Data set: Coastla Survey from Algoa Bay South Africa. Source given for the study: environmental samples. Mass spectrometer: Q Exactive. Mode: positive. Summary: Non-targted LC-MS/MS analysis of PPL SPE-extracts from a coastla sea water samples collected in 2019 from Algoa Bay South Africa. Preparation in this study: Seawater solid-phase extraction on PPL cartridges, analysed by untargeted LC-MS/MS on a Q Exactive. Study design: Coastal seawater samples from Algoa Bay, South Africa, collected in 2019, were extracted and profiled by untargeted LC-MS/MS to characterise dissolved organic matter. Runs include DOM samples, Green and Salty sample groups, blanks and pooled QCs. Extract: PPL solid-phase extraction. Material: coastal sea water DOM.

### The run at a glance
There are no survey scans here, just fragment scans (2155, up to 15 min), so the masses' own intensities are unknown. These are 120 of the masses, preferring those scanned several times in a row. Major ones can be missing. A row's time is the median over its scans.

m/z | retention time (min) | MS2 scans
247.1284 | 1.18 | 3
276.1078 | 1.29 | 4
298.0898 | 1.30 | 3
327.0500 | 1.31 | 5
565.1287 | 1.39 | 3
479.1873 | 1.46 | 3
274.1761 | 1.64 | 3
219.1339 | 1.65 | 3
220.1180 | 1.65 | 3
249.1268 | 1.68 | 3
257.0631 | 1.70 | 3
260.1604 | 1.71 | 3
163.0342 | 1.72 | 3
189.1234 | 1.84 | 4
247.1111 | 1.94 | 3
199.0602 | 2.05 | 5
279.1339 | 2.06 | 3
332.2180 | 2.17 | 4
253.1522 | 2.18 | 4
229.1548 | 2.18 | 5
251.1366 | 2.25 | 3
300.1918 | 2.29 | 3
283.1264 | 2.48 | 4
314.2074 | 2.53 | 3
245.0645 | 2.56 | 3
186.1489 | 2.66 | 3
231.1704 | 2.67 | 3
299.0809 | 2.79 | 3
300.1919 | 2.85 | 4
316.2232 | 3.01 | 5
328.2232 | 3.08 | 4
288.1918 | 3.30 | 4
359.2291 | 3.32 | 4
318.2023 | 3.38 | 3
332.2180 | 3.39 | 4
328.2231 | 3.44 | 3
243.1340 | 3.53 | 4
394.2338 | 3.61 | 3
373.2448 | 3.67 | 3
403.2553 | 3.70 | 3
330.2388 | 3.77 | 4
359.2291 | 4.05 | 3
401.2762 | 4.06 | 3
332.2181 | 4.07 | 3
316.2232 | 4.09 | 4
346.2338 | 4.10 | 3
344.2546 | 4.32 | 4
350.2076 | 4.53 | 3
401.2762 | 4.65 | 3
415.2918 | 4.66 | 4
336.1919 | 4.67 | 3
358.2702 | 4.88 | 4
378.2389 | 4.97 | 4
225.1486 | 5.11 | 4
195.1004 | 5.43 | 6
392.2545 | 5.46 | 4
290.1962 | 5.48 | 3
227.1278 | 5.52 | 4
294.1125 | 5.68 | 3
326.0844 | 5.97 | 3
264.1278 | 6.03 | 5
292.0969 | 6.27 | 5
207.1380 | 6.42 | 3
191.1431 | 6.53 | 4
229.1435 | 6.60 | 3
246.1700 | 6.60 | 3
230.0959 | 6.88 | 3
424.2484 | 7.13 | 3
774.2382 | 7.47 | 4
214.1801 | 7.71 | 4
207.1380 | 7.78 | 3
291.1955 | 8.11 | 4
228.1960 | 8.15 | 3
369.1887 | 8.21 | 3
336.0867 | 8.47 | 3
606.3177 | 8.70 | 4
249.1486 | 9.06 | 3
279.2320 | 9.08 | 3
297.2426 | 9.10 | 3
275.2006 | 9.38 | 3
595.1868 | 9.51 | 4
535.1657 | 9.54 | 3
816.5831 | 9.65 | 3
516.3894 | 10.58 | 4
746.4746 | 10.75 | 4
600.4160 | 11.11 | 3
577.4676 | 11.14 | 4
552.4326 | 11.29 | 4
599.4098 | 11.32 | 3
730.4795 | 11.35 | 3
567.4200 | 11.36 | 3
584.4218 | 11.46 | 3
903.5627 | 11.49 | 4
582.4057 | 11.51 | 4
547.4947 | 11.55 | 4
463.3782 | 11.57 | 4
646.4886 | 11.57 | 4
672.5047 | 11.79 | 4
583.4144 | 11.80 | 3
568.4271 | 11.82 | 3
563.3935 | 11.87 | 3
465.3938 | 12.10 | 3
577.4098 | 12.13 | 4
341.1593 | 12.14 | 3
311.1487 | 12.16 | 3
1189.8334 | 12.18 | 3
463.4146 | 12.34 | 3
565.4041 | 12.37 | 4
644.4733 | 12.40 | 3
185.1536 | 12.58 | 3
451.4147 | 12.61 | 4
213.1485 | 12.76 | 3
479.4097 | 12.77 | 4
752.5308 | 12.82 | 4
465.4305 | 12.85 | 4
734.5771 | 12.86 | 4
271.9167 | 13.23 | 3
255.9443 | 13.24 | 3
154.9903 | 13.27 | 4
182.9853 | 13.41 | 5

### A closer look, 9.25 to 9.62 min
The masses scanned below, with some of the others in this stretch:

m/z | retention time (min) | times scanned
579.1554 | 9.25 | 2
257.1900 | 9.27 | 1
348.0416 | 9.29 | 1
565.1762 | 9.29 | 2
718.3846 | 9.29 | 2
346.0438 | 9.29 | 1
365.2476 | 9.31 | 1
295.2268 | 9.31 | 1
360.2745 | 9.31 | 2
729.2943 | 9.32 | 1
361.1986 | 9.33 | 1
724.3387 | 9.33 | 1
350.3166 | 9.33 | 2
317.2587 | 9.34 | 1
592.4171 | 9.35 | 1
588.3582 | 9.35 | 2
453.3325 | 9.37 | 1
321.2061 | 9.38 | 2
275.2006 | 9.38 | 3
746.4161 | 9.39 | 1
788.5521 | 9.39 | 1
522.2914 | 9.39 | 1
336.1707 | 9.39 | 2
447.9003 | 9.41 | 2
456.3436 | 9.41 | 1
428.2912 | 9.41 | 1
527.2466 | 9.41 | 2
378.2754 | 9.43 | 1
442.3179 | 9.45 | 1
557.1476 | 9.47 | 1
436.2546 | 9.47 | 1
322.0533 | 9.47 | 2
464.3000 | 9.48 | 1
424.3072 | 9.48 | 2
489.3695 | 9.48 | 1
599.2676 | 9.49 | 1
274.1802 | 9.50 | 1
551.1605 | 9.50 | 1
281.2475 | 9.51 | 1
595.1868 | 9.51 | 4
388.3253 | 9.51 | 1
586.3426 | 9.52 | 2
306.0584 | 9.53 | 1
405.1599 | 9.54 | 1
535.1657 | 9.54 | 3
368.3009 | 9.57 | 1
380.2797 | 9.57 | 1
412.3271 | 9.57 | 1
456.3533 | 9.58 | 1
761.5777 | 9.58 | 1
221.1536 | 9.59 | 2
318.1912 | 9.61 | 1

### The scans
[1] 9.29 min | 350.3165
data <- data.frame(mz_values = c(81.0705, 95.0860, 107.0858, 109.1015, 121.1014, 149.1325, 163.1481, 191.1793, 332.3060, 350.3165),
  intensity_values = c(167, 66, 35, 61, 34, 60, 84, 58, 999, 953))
Likely formula C21H39N3O ([M+H]+, ion C21H40N3O+). Estimated probability 0.89. Likely class: Prenol lipids.
Peak assignments: m/z 81.0705 C6H9+ | m/z 95.0860 C7H11+ | m/z 109.1015 C8H13+ | m/z 149.1325 C11H17+ | m/z 163.1481 C12H19+ (C9H21N3O lost) | m/z 191.1793 C14H23+ (C7H17N3O lost) | m/z 332.3060 C21H38N3+ (H2O lost) | m/z 350.3165 precursor

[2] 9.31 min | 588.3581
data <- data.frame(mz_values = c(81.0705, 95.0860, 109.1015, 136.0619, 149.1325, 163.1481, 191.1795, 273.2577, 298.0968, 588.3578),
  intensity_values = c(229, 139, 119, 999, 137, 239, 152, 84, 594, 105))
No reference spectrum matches. Tentative formulas, best first: C31H50N5O4S+ 0.33. Low-mass fragments fit 163.1481 C12H19+, 149.1325 C11H17+, 136.0619 C5H6N5+, 109.1015 C8H13+, 95.0860 C7H11+, 81.0705 C6H9+.

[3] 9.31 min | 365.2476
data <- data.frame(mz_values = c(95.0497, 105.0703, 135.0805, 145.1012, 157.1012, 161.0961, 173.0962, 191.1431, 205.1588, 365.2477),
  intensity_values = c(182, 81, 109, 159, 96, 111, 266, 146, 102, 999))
Composition C25H33O2+; not identified further. Estimated probability 1.00.
Peak assignments: m/z 95.0497 C6H7O+ | m/z 105.0703 C8H9+ | m/z 135.0805 C9H11O+ | m/z 145.1012 C11H13+ | m/z 157.1012 C12H13+ | m/z 161.0961 C11H13O+ | m/z 173.0962 C12H13O+ (C13H20O lost) | m/z 191.1431 C13H19O+ (C12H14O lost) | m/z 205.1588 C14H21O+ (C11H12O lost) | m/z 365.2477 precursor

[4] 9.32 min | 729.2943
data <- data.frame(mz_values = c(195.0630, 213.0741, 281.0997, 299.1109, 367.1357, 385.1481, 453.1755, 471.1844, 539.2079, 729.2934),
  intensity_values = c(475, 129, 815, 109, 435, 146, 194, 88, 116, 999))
Likely formula C32H50O17 ([M+Na]+, ion C32H50NaO17+). Estimated probability 0.98. Likely class: Carboxylic acids and derivatives.
Peak assignments: m/z 195.0630 C8H12NaO4+ | m/z 213.0741 C8H14NaO5+ | m/z 281.0997 C12H18NaO6+ | m/z 299.1109 C12H20NaO7+ | m/z 385.1481 C16H26NaO9+ | m/z 471.1844 C20H32NaO11+ | m/z 729.2934 precursor
Chance of each structure for C32H50O17 [M+Na]+: CC(O)CC(=O)OC(C)CC(=O)OC(C)CC(=O)OC(C)CC(=O)OC(C)CC(=O)OC(C)CC(=O)OC(C)CC(=O)OC(C)CC(=O)O (in silico): 0.23 | other: 0.77

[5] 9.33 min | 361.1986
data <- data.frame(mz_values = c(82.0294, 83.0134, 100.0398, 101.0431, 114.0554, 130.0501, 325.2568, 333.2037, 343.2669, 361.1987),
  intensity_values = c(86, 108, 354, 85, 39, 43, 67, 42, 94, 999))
Tentative composition C19H30NaO5+. Another ion of the same compound would help confirm this.

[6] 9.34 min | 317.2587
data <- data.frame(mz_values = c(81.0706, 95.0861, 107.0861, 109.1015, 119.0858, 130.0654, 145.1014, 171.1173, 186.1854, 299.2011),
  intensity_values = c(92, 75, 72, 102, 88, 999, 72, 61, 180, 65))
Tentative composition C20H33N2O+. Estimated probability 0.80.
Peak assignments: m/z 81.0706 C6H9+ | m/z 95.0861 C7H11+ | m/z 107.0861 C8H11+ | m/z 109.1015 C8H13+ | m/z 119.0858 C9H11+ (C11H22N2O lost) | m/z 130.0654 C9H8N+ (C11H25NO lost) | m/z 145.1014 C11H13+ (C9H20N2O lost) | m/z 171.1173 C13H15+ (C7H18N2O lost) | m/z 186.1854 C11H24NO+ (C9H9N lost)

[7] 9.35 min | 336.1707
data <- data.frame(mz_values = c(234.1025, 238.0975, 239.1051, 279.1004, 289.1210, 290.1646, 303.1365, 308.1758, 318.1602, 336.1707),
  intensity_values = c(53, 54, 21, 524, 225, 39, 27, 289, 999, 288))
Likely formula C20H21N3O2 ([M+H]+, ion C20H22N3O2+). Estimated probability 0.89.
Peak assignments: m/z 234.1025 C15H12N3+ (C5H10O2 lost) | m/z 238.0975 C14H12N3O+ (C6H10O lost) | m/z 279.1004 C16H13N3O2+• | m/z 289.1210 C18H15N3O+• | m/z 308.1758 C19H22N3O+ (CO lost) | m/z 318.1602 C20H20N3O+ (H2O lost) | m/z 336.1707 precursor

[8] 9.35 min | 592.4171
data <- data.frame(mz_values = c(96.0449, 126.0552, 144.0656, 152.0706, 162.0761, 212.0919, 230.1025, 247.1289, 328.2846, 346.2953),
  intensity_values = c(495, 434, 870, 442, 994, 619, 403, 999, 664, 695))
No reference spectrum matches. Tentative formulas, best first: C29H58N3O9+ 0.51. Assuming C29H58N3O9+: assigned product ions: 346.2953 C19H40NO4+, 328.2846 C19H38NO3+, 247.1289 C10H19N2O5+, 230.1025 C10H16NO5+, 212.0919 C10H14NO4+, 162.0761 C6H12NO4+, 152.0706 C8H10NO2+, 144.0656 C6H10NO3+, 126.0552 C6H8NO2+, 96.0449 C5H6NO+.

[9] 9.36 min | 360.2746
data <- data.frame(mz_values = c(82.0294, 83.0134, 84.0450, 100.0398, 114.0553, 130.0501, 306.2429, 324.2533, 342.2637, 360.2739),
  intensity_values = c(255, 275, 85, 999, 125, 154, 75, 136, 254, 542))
Composition C19H38NO5+; not identified further. Estimated probability 0.99.
Peak assignments: m/z 82.0294 C4H4NO+ | m/z 83.0134 C4H3O2+ | m/z 84.0450 C4H6NO+ | m/z 100.0398 C4H6NO2+ | m/z 114.0553 C5H8NO2+ | m/z 130.0501 C5H8NO3+ | m/z 306.2429 C19H32NO2+ (3 H2O lost) | m/z 324.2533 C19H34NO3+ (2 H2O lost) | m/z 342.2637 C19H36NO4+ (H2O lost) | m/z 360.2739 precursor

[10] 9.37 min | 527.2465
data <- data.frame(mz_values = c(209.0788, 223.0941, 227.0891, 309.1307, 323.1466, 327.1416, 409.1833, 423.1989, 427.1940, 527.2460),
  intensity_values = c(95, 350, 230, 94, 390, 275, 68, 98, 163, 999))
Likely formula C24H40O11 ([M+Na]+, ion C24H40NaO11+). Estimated probability 0.94.
Peak assignments: m/z 209.0788 C9H14NaO4+ | m/z 223.0941 C10H16NaO4+ | m/z 227.0891 C9H16NaO5+ | m/z 309.1307 C14H22NaO6+ | m/z 323.1466 C15H24NaO6+ | m/z 327.1416 C14H24NaO7+ | m/z 409.1833 C19H30NaO8+ (C5H10O3 lost) | m/z 423.1989 C20H32NaO8+ (C4H8O3 lost) | m/z 427.1940 C19H32NaO9+ (C5H8O2 lost) | m/z 527.2460 precursor

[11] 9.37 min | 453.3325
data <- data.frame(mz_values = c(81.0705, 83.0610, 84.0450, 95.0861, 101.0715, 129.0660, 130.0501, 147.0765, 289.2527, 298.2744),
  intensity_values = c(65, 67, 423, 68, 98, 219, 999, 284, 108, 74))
Likely formula C25H44N2O5 ([M+H]+, ion C25H45N2O5+). Estimated probability 0.82. Likely class: Carboxylic acids and derivatives.
Peak assignments: m/z 81.0705 C6H9+ | m/z 83.0610 C4H7N2+ | m/z 84.0450 C4H6NO+ | m/z 95.0861 C7H11+ | m/z 101.0715 C4H9N2O+ | m/z 129.0660 C5H9N2O2+ | m/z 130.0501 C5H8NO3+ | m/z 147.0765 C5H11N2O3+ | m/z 289.2527 C20H33O+ (C5H12N2O4 lost) | m/z 298.2744 C18H36NO2+ (C7H9NO3 lost)

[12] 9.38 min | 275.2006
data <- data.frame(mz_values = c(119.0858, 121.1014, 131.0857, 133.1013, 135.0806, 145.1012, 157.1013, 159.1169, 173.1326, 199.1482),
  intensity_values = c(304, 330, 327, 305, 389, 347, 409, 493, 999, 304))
Composition C18H27O2+; not identified further. Estimated probability 1.00. Likely class: Prenol lipids.
Peak assignments: m/z 119.0858 C9H11+ (C9H16O2 lost) | m/z 121.1014 C9H13+ (C9H14O2 lost) | m/z 131.0857 C10H11+ (C8H16O2 lost) | m/z 133.1013 C10H13+ (C8H14O2 lost) | m/z 135.0806 C9H11O+ (C9H16O lost) | m/z 145.1012 C11H13+ (C7H14O2 lost) | m/z 157.1013 C12H13+ (C6H14O2 lost) | m/z 159.1169 C12H15+ (C6H12O2 lost) | m/z 173.1326 C13H17+ (C5H10O2 lost) | m/z 199.1482 C15H19+ (C3H8O2 lost)

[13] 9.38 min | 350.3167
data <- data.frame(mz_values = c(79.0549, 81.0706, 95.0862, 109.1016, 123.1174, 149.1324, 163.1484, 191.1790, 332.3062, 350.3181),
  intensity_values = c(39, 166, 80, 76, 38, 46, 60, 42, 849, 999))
Likely formula C21H39N3O ([M+H]+, ion C21H40N3O+). Estimated probability 0.88. Likely class: Prenol lipids.
Peak assignments: m/z 79.0549 C6H7+ | m/z 81.0706 C6H9+ | m/z 95.0862 C7H11+ | m/z 109.1016 C8H13+ | m/z 123.1174 C9H15+ | m/z 149.1324 C11H17+ | m/z 163.1484 C12H19+ (C9H21N3O lost) | m/z 191.1790 C14H23+ (C7H17N3O lost) | m/z 332.3062 C21H38N3+ (H2O lost) | m/z 350.3181 precursor

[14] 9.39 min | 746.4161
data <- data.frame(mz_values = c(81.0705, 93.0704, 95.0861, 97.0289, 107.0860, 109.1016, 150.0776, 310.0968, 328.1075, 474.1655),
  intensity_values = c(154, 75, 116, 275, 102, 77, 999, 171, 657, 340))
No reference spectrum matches. Formula: undetermined. Low-mass fragments fit 150.0776 C6H8N5+, 109.1016 C8H13+, 107.0860 C8H11+, 97.0289 C5H5O2+, 95.0861 C7H11+, 93.0704 C7H9+, 81.0705 C6H9+.

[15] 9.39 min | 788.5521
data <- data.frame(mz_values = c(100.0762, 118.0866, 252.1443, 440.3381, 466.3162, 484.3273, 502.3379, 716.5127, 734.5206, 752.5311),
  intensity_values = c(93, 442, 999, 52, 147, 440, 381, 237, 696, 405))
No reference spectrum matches. Formula: undetermined. Precursor loses 2 H2O to 752.5311, 3 H2O to 734.5206. Low-mass fragments fit 118.0866 C5H12NO2+, 100.0762 C5H10NO+.

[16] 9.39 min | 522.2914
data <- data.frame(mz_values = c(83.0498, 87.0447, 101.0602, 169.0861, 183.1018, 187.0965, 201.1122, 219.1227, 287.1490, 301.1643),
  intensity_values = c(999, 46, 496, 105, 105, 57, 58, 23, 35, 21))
Comes out with scan 10, and the two masses fit one molecule, C24H40O11, as [M+Na]+ there and [M+NH4]+ here. The ion is then C24H44NO11+.
Peak assignments: m/z 83.0498 C5H7O+ | m/z 87.0447 C4H7O2+ | m/z 101.0602 C5H9O2+ | m/z 169.0861 C9H13O3+ | m/z 183.1018 C10H15O3+ | m/z 187.0965 C9H15O4+ | m/z 201.1122 C10H17O4+

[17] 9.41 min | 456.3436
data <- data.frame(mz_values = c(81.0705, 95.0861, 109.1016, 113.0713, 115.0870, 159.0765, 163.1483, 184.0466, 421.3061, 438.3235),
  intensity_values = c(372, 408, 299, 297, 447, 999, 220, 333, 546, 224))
Formula C24H45N3O5 ([M+H]+), rings plus double bonds: 4. No structure assigned.
Peak assignments: m/z 81.0705 C6H9+ | m/z 95.0861 C7H11+ | m/z 109.1016 C8H13+ | m/z 113.0713 C5H9N2O+ | m/z 115.0870 C5H11N2O+ | m/z 159.0765 C6H11N2O3+ | m/z 163.1483 C12H19+ | m/z 421.3061 C24H41N2O4+ (H2O + NH3 lost)

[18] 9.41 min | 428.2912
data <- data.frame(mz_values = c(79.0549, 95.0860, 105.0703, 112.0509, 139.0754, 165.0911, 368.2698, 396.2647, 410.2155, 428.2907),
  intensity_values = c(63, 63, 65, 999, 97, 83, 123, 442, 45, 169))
Likely formula C25H37N3O3 ([M+H]+, ion C25H38N3O3+). Estimated probability 0.87.
Peak assignments: m/z 79.0549 C6H7+ | m/z 95.0860 C7H11+ | m/z 105.0703 C8H9+ | m/z 112.0509 C4H6N3O+ | m/z 139.0754 C8H11O2+ | m/z 165.0911 C10H13O2+ | m/z 368.2698 C23H34N3O+ (C2H4O2 lost) | m/z 396.2647 C24H34N3O2+ (CH4O lost) | m/z 428.2907 precursor

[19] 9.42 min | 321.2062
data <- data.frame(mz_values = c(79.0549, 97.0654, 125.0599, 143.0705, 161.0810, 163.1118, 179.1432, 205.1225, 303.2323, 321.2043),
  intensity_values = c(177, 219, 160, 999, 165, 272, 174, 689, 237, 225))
Likely formula C19H28O4 ([M+H]+, ion C19H29O4+). Estimated probability 0.82.
Peak assignments: m/z 79.0549 C6H7+ | m/z 97.0654 C6H9O+ | m/z 125.0599 C7H9O2+ (C12H20O2 lost) | m/z 143.0705 C7H11O3+ (C12H18O lost) | m/z 161.0810 C7H13O4+ (C12H16 lost) | m/z 163.1118 C11H15O+ (C8H14O3 lost) | m/z 179.1432 C12H19O+ (C7H10O3 lost) | m/z 205.1225 C13H17O2+ (C6H12O2 lost) | m/z 321.2043 precursor

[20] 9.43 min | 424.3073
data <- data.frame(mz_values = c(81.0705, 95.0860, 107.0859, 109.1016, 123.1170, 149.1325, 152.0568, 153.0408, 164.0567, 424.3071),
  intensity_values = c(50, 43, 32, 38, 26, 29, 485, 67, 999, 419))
Tentative composition C25H38N5O+. Estimated probability 0.54.
Peak assignments: m/z 81.0705 C6H9+ | m/z 95.0860 C7H11+ | m/z 152.0568 C5H6N5O+ | m/z 164.0567 C6H6N5O+ | m/z 424.3071 precursor
Chance of each structure for C25H37N5O [M+H]+: C=C1CCCC2C1(C)CCC(C)C2(C)CCC1(C)CCn2cnc3ncnc(c32)N1O: 0.17 | C=C1CCC2C(C)(C)CCCC2(C)C1CCC(C)=CCn1c(=O)[nH]c2ncnc(N)c21 (in silico): 0.06 | other: 0.77

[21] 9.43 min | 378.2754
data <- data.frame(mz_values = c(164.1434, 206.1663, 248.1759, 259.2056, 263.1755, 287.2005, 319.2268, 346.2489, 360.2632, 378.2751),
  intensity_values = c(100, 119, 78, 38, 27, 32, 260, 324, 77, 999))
Likely formula C21H35N3O3 ([M+H]+, ion C21H36N3O3+). Estimated probability 0.98.
Peak assignments: m/z 164.1434 C11H18N+ | m/z 206.1663 C12H20N3+ (C9H16O3 lost) | m/z 248.1759 C14H22N3O+ (C7H14O2 lost) | m/z 259.2056 C18H27O+ (C3H9N3O2 lost) | m/z 263.1755 C15H23N2O2+ (C6H13NO lost) | m/z 287.2005 C19H27O2+ (C2H9N3O lost) | m/z 319.2268 C20H31O3+ (CH5N3 lost) | m/z 346.2489 C20H32N3O2+ (CH4O lost) | m/z 378.2751 precursor

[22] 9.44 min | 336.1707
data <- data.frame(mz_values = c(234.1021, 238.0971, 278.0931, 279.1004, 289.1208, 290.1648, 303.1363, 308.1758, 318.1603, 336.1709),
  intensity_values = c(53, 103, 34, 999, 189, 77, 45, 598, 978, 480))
Likely formula C20H21N3O2 ([M+H]+, ion C20H22N3O2+). Estimated probability 0.86.
Peak assignments: m/z 238.0971 C14H12N3O+ (C6H10O lost) | m/z 279.1004 C16H13N3O2+• | m/z 289.1208 C18H15N3O+• | m/z 308.1758 C19H22N3O+ (CO lost) | m/z 318.1603 C20H20N3O+ (H2O lost) | m/z 336.1709 precursor

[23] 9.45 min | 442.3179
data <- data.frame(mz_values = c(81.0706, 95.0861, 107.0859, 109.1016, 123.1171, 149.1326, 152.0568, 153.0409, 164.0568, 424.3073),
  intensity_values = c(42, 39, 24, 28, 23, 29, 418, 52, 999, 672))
Likely formula C25H39N5O2 ([M+H]+, ion C25H40N5O2+). Estimated probability 0.86.
Peak assignments: m/z 81.0706 C6H9+ | m/z 152.0568 C5H6N5O+ | m/z 153.0409 C5H5N4O2+ | m/z 164.0568 C6H6N5O+ | m/z 424.3073 C25H38N5O+ (H2O lost)

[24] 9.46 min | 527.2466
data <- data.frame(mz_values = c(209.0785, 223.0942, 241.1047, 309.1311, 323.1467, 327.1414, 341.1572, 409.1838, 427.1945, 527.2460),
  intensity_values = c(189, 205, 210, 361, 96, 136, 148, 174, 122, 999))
Likely formula C24H40O11 ([M+Na]+, ion C24H40NaO11+). Estimated probability 0.98.
Peak assignments: m/z 209.0785 C9H14NaO4+ | m/z 223.0942 C10H16NaO4+ | m/z 241.1047 C10H18NaO5+ | m/z 309.1311 C14H22NaO6+ | m/z 323.1467 C15H24NaO6+ | m/z 327.1414 C14H24NaO7+ | m/z 341.1572 C15H26NaO7+ (C9H14O4 lost) | m/z 409.1838 C19H30NaO8+ (C5H10O3 lost) | m/z 427.1945 C19H32NaO9+ (C5H8O2 lost) | m/z 527.2460 precursor

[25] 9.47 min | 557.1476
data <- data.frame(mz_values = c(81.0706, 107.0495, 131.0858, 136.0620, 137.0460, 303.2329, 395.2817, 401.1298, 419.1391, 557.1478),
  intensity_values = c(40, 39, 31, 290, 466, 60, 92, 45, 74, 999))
Composition C35H22N2NaO4+; not identified further. Another ion of the same compound would help confirm this.

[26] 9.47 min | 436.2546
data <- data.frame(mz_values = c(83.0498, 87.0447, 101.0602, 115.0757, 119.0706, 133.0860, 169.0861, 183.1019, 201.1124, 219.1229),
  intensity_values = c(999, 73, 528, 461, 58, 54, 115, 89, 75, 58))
Likely formula C20H34O9 ([M+NH4]+, ion C20H38NO9+). Estimated probability 0.98.
Peak assignments: m/z 83.0498 C5H7O+ | m/z 87.0447 C4H7O2+ | m/z 101.0602 C5H9O2+ | m/z 115.0757 C6H11O2+ | m/z 119.0706 C5H11O3+ | m/z 133.0860 C6H13O3+ | m/z 169.0861 C9H13O3+ | m/z 183.1019 C10H15O3+ | m/z 201.1124 C10H17O4+ | m/z 219.1229 C10H19O5+

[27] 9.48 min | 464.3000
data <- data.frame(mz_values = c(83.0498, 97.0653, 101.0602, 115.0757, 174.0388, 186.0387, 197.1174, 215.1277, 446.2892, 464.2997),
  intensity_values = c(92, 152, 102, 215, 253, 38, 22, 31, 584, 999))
Elutes with scan 23, and the two masses fit one molecule, C25H39N5O2, as [M+H]+ there and [M+Na]+ here. The ion is then C25H39N5NaO2+.
Peak assignments: m/z 83.0498 C5H7O+ | m/z 97.0653 C6H9O+ | m/z 101.0602 C5H9O2+ | m/z 115.0757 C6H11O2+ | m/z 174.0388 C5H5N5NaO+ | m/z 186.0387 C6H5N5NaO+ | m/z 215.1277 C10H16N4Na+ | m/z 446.2892 C25H37N5NaO+ (H2O lost) | m/z 464.2997 precursor

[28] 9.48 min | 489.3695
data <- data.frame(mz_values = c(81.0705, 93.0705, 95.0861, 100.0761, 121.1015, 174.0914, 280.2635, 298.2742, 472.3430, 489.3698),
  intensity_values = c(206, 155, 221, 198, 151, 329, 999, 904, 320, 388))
Tentative composition C29H49N2O4+. Estimated probability 0.79.
Peak assignments: m/z 81.0705 C6H9+ | m/z 93.0705 C7H9+ | m/z 95.0861 C7H11+ | m/z 100.0761 C5H10NO+ | m/z 121.1015 C9H13+ | m/z 174.0914 C11H12NO+ | m/z 280.2635 C18H34NO+ | m/z 298.2742 C18H36NO2+ (C11H13NO2 lost) | m/z 472.3430 C29H46NO4+ (NH3 lost) | m/z 489.3698 precursor

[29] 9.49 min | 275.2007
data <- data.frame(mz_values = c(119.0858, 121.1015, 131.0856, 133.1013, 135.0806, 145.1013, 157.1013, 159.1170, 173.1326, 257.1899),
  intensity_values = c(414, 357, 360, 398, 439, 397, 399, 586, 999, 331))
Composition C18H27O2+; not identified further. Estimated probability 1.00. Likely class: Prenol lipids.
Peak assignments: m/z 119.0858 C9H11+ (C9H16O2 lost) | m/z 121.1015 C9H13+ (C9H14O2 lost) | m/z 131.0856 C10H11+ (C8H16O2 lost) | m/z 133.1013 C10H13+ (C8H14O2 lost) | m/z 135.0806 C9H11O+ (C9H16O lost) | m/z 145.1013 C11H13+ (C7H14O2 lost) | m/z 157.1013 C12H13+ (C6H14O2 lost) | m/z 159.1170 C12H15+ (C6H12O2 lost) | m/z 173.1326 C13H17+ (C5H10O2 lost) | m/z 257.1899 C18H25O+ (H2O lost)

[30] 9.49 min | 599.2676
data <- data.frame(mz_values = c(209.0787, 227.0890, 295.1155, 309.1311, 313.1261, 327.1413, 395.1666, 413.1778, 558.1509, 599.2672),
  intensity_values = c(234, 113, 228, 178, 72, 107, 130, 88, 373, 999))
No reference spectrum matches. Formula: undetermined.

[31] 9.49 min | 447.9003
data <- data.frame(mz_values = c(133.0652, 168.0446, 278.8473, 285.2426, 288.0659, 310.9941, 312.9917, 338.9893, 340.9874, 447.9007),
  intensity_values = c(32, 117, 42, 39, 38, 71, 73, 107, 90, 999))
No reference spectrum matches. Formula: undetermined.

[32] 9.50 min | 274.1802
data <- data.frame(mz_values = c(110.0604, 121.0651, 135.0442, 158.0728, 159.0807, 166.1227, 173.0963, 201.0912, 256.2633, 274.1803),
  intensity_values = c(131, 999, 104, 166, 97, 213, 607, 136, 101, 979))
Likely formula C17H23NO2 ([M+H]+, ion C17H24NO2+). Estimated probability 0.94. Likely class: Phenol ethers.
Peak assignments: m/z 110.0604 C6H8NO+ (C11H16O lost) | m/z 121.0651 C8H9O+ (C9H15NO lost) | m/z 135.0442 C8H7O2+ (C9H17N lost) | m/z 158.0728 C11H10O+• | m/z 159.0807 C11H11O+ (C6H13NO lost) | m/z 166.1227 C10H16NO+ (C7H8O lost) | m/z 173.0963 C12H13O+ (C5H11NO lost) | m/z 201.0912 C13H13O2+ (C4H11N lost) | m/z 274.1803 precursor
Chance of each structure for C17H23NO2 [M+H]+: 6-(4-methoxyphenyl)-N-(2-methylpropyl)hexa-2,4-dienamide, COc1ccc(CC=CC=CC(=O)NCC(C)C)cc1: 0.43 | other: 0.57

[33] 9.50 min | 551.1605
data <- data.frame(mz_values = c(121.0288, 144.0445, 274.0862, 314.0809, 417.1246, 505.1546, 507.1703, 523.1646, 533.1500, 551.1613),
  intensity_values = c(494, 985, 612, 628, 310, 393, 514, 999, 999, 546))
Tentative composition C27H27N4O7S+. Estimated probability 0.66.
Peak assignments: m/z 121.0288 C7H5O2+ | m/z 144.0445 C9H6NO+ | m/z 417.1246 C19H21N4O5S+ (C8H6O2 lost) | m/z 505.1546 C26H25N4O5S+ (CH2O2 lost) | m/z 507.1703 C26H27N4O5S+ (CO2 lost) | m/z 523.1646 C26H27N4O6S+ (CO lost) | m/z 533.1500 C27H25N4O6S+ (H2O lost) | m/z 551.1613 precursor

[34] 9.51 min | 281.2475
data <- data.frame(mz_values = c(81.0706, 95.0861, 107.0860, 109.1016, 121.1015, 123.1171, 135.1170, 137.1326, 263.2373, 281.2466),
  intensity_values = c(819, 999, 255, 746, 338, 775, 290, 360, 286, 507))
Composition C18H33O2+; not identified further. Estimated probability 1.00. Likely class: Fatty Acyls.
Peak assignments: m/z 81.0706 C6H9+ | m/z 95.0861 C7H11+ (C11H22O2 lost) | m/z 107.0860 C8H11+ (C10H22O2 lost) | m/z 109.1016 C8H13+ (C10H20O2 lost) | m/z 121.1015 C9H13+ (C9H20O2 lost) | m/z 123.1171 C9H15+ (C9H18O2 lost) | m/z 135.1170 C10H15+ (C8H18O2 lost) | m/z 137.1326 C10H17+ (C8H16O2 lost) | m/z 263.2373 C18H31O+ (H2O lost) | m/z 281.2466 precursor

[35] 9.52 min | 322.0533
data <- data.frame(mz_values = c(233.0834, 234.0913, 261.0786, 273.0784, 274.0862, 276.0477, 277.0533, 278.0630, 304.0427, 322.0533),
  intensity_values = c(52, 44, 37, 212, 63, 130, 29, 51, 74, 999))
Likely formula C18H11NO3S ([M+H]+, ion C18H12NO3S+). Estimated probability 0.71.
Peak assignments: m/z 233.0834 C16H11NO+• | m/z 234.0913 C16H12NO+ (C2O2S lost) | m/z 261.0786 C17H11NO2+• | m/z 273.0784 C18H11NO2+• | m/z 274.0862 C18H12NO2+ (OS lost) | m/z 276.0477 C17H10NOS+ (CH2O2 lost) | m/z 304.0427 C18H10NO2S+ (H2O lost) | m/z 322.0533 precursor

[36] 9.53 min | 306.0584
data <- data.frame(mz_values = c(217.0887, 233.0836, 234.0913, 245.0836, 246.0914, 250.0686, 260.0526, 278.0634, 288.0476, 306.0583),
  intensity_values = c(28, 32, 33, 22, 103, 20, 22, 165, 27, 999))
Likely formula C18H11NO2S ([M+H]+, ion C18H12NO2S+). Estimated probability 0.75.
Peak assignments: m/z 217.0887 C16H11N+• | m/z 233.0836 C16H11NO+• | m/z 234.0913 C16H12NO+ (C2OS lost) | m/z 245.0836 C17H11NO+• | m/z 246.0914 C17H12NO+ (COS lost) | m/z 250.0686 C16H12NS+ (C2O2 lost) | m/z 260.0526 C17H10NS+ (CH2O2 lost) | m/z 278.0634 C17H12NOS+ (CO lost) | m/z 288.0476 C18H10NOS+ (H2O lost) | m/z 306.0583 precursor

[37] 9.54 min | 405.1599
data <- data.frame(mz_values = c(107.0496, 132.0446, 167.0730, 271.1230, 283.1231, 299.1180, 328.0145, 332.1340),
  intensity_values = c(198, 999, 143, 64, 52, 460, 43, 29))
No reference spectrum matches. Tentative formulas, best first: C27H21N2O2+ 0.85. Top candidate: [M+H]+ of C27H20N2O2. Assuming C27H21N2O2+: assigned ions: 299.1180 C20H15N2O+, 283.1231 C20H15N2+, 271.1230 C19H15N2+, 132.0446 C8H6NO+, 107.0496 C7H7O+.

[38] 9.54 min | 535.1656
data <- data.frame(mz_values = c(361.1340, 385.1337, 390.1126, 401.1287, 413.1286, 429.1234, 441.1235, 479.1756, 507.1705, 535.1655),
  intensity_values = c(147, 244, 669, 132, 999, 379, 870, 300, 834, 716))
Likely formula C35H22N2O4 ([M+H]+, ion C35H23N2O4+). Estimated probability 0.94.
Peak assignments: m/z 361.1340 C25H17N2O+ (C10H6O3 lost) | m/z 385.1337 C27H17N2O+ (C8H6O3 lost) | m/z 390.1126 C26H16NO3+ (C9H7NO lost) | m/z 401.1287 C27H17N2O2+ (C8H6O2 lost) | m/z 413.1286 C28H17N2O2+ (C7H6O2 lost) | m/z 429.1234 C28H17N2O3+ (C7H6O lost) | m/z 441.1235 C29H17N2O3+ (C6H6O lost) | m/z 479.1756 C33H23N2O2+ (C2O2 lost) | m/z 507.1705 C34H23N2O3+ (CO lost) | m/z 535.1655 precursor
Chance of each structure for C35H22N2O4 [M+H]+: O=C1C(=Cc2ccc(O)cc2)c2[nH]c3ccccc3c2C1=C1C(=O)C(c2ccc(O)cc2)c2[nH]c3ccccc3c21 (in silico): 0.14 | other: 0.86

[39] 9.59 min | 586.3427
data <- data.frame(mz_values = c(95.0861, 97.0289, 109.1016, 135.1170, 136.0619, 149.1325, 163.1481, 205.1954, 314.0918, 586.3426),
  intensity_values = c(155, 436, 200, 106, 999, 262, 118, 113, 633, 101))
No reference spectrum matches. Tentative formulas, best first: C31H48N5O4S+ 0.09. Low-mass fragments fit 163.1481 C12H19+, 149.1325 C11H17+, 136.0619 C5H6N5+, 135.1170 C10H15+, 109.1016 C8H13+, 97.0289 C5H5O2+, 95.0861 C7H11+.

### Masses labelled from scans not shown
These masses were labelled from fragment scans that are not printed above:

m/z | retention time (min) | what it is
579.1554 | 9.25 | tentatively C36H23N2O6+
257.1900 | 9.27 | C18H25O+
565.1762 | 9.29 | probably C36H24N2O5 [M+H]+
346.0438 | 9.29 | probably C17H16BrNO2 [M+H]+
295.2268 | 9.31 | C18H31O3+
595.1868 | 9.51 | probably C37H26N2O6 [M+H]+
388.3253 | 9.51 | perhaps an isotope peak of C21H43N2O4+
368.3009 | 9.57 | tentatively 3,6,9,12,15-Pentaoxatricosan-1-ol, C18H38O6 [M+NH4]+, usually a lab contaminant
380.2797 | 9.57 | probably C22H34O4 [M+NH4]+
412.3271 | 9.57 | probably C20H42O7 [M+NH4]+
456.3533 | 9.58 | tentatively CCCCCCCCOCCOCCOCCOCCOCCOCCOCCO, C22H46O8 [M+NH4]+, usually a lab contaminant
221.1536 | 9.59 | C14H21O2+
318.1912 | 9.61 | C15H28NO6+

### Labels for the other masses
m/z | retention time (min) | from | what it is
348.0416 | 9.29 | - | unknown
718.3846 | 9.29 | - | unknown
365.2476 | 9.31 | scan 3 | C25H33O2+
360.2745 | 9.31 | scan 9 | C19H38NO5+
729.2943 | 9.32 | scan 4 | probably C32H50O17 [M+Na]+
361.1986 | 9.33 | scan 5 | tentatively C19H30NaO5+
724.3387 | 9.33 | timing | probably [M+NH4]+ of the molecule that gives 729.2943 (C32H50O17)
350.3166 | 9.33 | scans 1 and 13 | probably C21H39N3O [M+H]+
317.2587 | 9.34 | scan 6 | tentatively C20H33N2O+
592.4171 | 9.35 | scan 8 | unknown
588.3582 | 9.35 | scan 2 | unknown
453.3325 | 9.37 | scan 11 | probably C25H44N2O5 [M+H]+
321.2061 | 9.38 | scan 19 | probably C19H28O4 [M+H]+
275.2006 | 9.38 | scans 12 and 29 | C18H27O2+
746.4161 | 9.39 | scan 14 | unknown
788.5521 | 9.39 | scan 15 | unknown
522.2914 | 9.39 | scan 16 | probably C24H40O11 [M+NH4]+
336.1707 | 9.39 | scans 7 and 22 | probably C20H21N3O2 [M+H]+
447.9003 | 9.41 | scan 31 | unknown
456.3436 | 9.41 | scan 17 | probably C24H45N3O5 [M+H]+
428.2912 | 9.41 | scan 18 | probably C25H37N3O3 [M+H]+
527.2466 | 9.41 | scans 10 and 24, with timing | probably [M+Na]+ of the molecule that gives 522.2914 (C24H40O11)
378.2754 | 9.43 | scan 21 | probably C21H35N3O3 [M+H]+
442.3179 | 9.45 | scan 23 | probably C25H39N5O2 [M+H]+
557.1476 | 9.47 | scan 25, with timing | probably [M+Na]+ of the molecule that gives 535.1657 (C35H22N2O4)
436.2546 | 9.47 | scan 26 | probably C20H34O9 [M+NH4]+
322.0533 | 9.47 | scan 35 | probably C18H11NO3S [M+H]+
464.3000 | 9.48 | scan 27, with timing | probably [M+Na]+ of the molecule that gives 442.3179 (C25H39N5O2)
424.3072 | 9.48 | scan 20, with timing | probably [M+H-H2O]+ of the molecule that gives 442.3179 (C25H39N5O2)
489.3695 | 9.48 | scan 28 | tentatively C29H49N2O4+
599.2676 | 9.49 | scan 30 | unknown
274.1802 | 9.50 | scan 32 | probably C17H23NO2 [M+H]+
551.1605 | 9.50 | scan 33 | tentatively C27H27N4O7S+
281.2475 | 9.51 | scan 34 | C18H33O2+
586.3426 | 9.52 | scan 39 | unknown
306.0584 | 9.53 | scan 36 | probably C18H11NO2S [M+H]+
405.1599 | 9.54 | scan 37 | unknown
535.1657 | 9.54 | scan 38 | probably C35H22N2O4 [M+H]+
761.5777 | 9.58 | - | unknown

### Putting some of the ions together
- At 9.32 min, 2 masses probably come from one molecule, C32H50O17: 729.2943 [M+Na]+ and 724.3387 [M+NH4]+.
- At 9.39 min, 2 masses probably come from one molecule, C24H40O11: 522.2914 [M+NH4]+ and 527.2466 [M+Na]+.
- At 9.45 min, 3 masses probably come from one molecule, C25H39N5O2: 442.3179 [M+H]+, 464.3000 [M+Na]+ and 424.3072 [M+H-H2O]+.
- At 9.54 min, 2 masses probably come from one molecule, C35H22N2O4: 535.1657 [M+H]+ and 557.1476 [M+Na]+.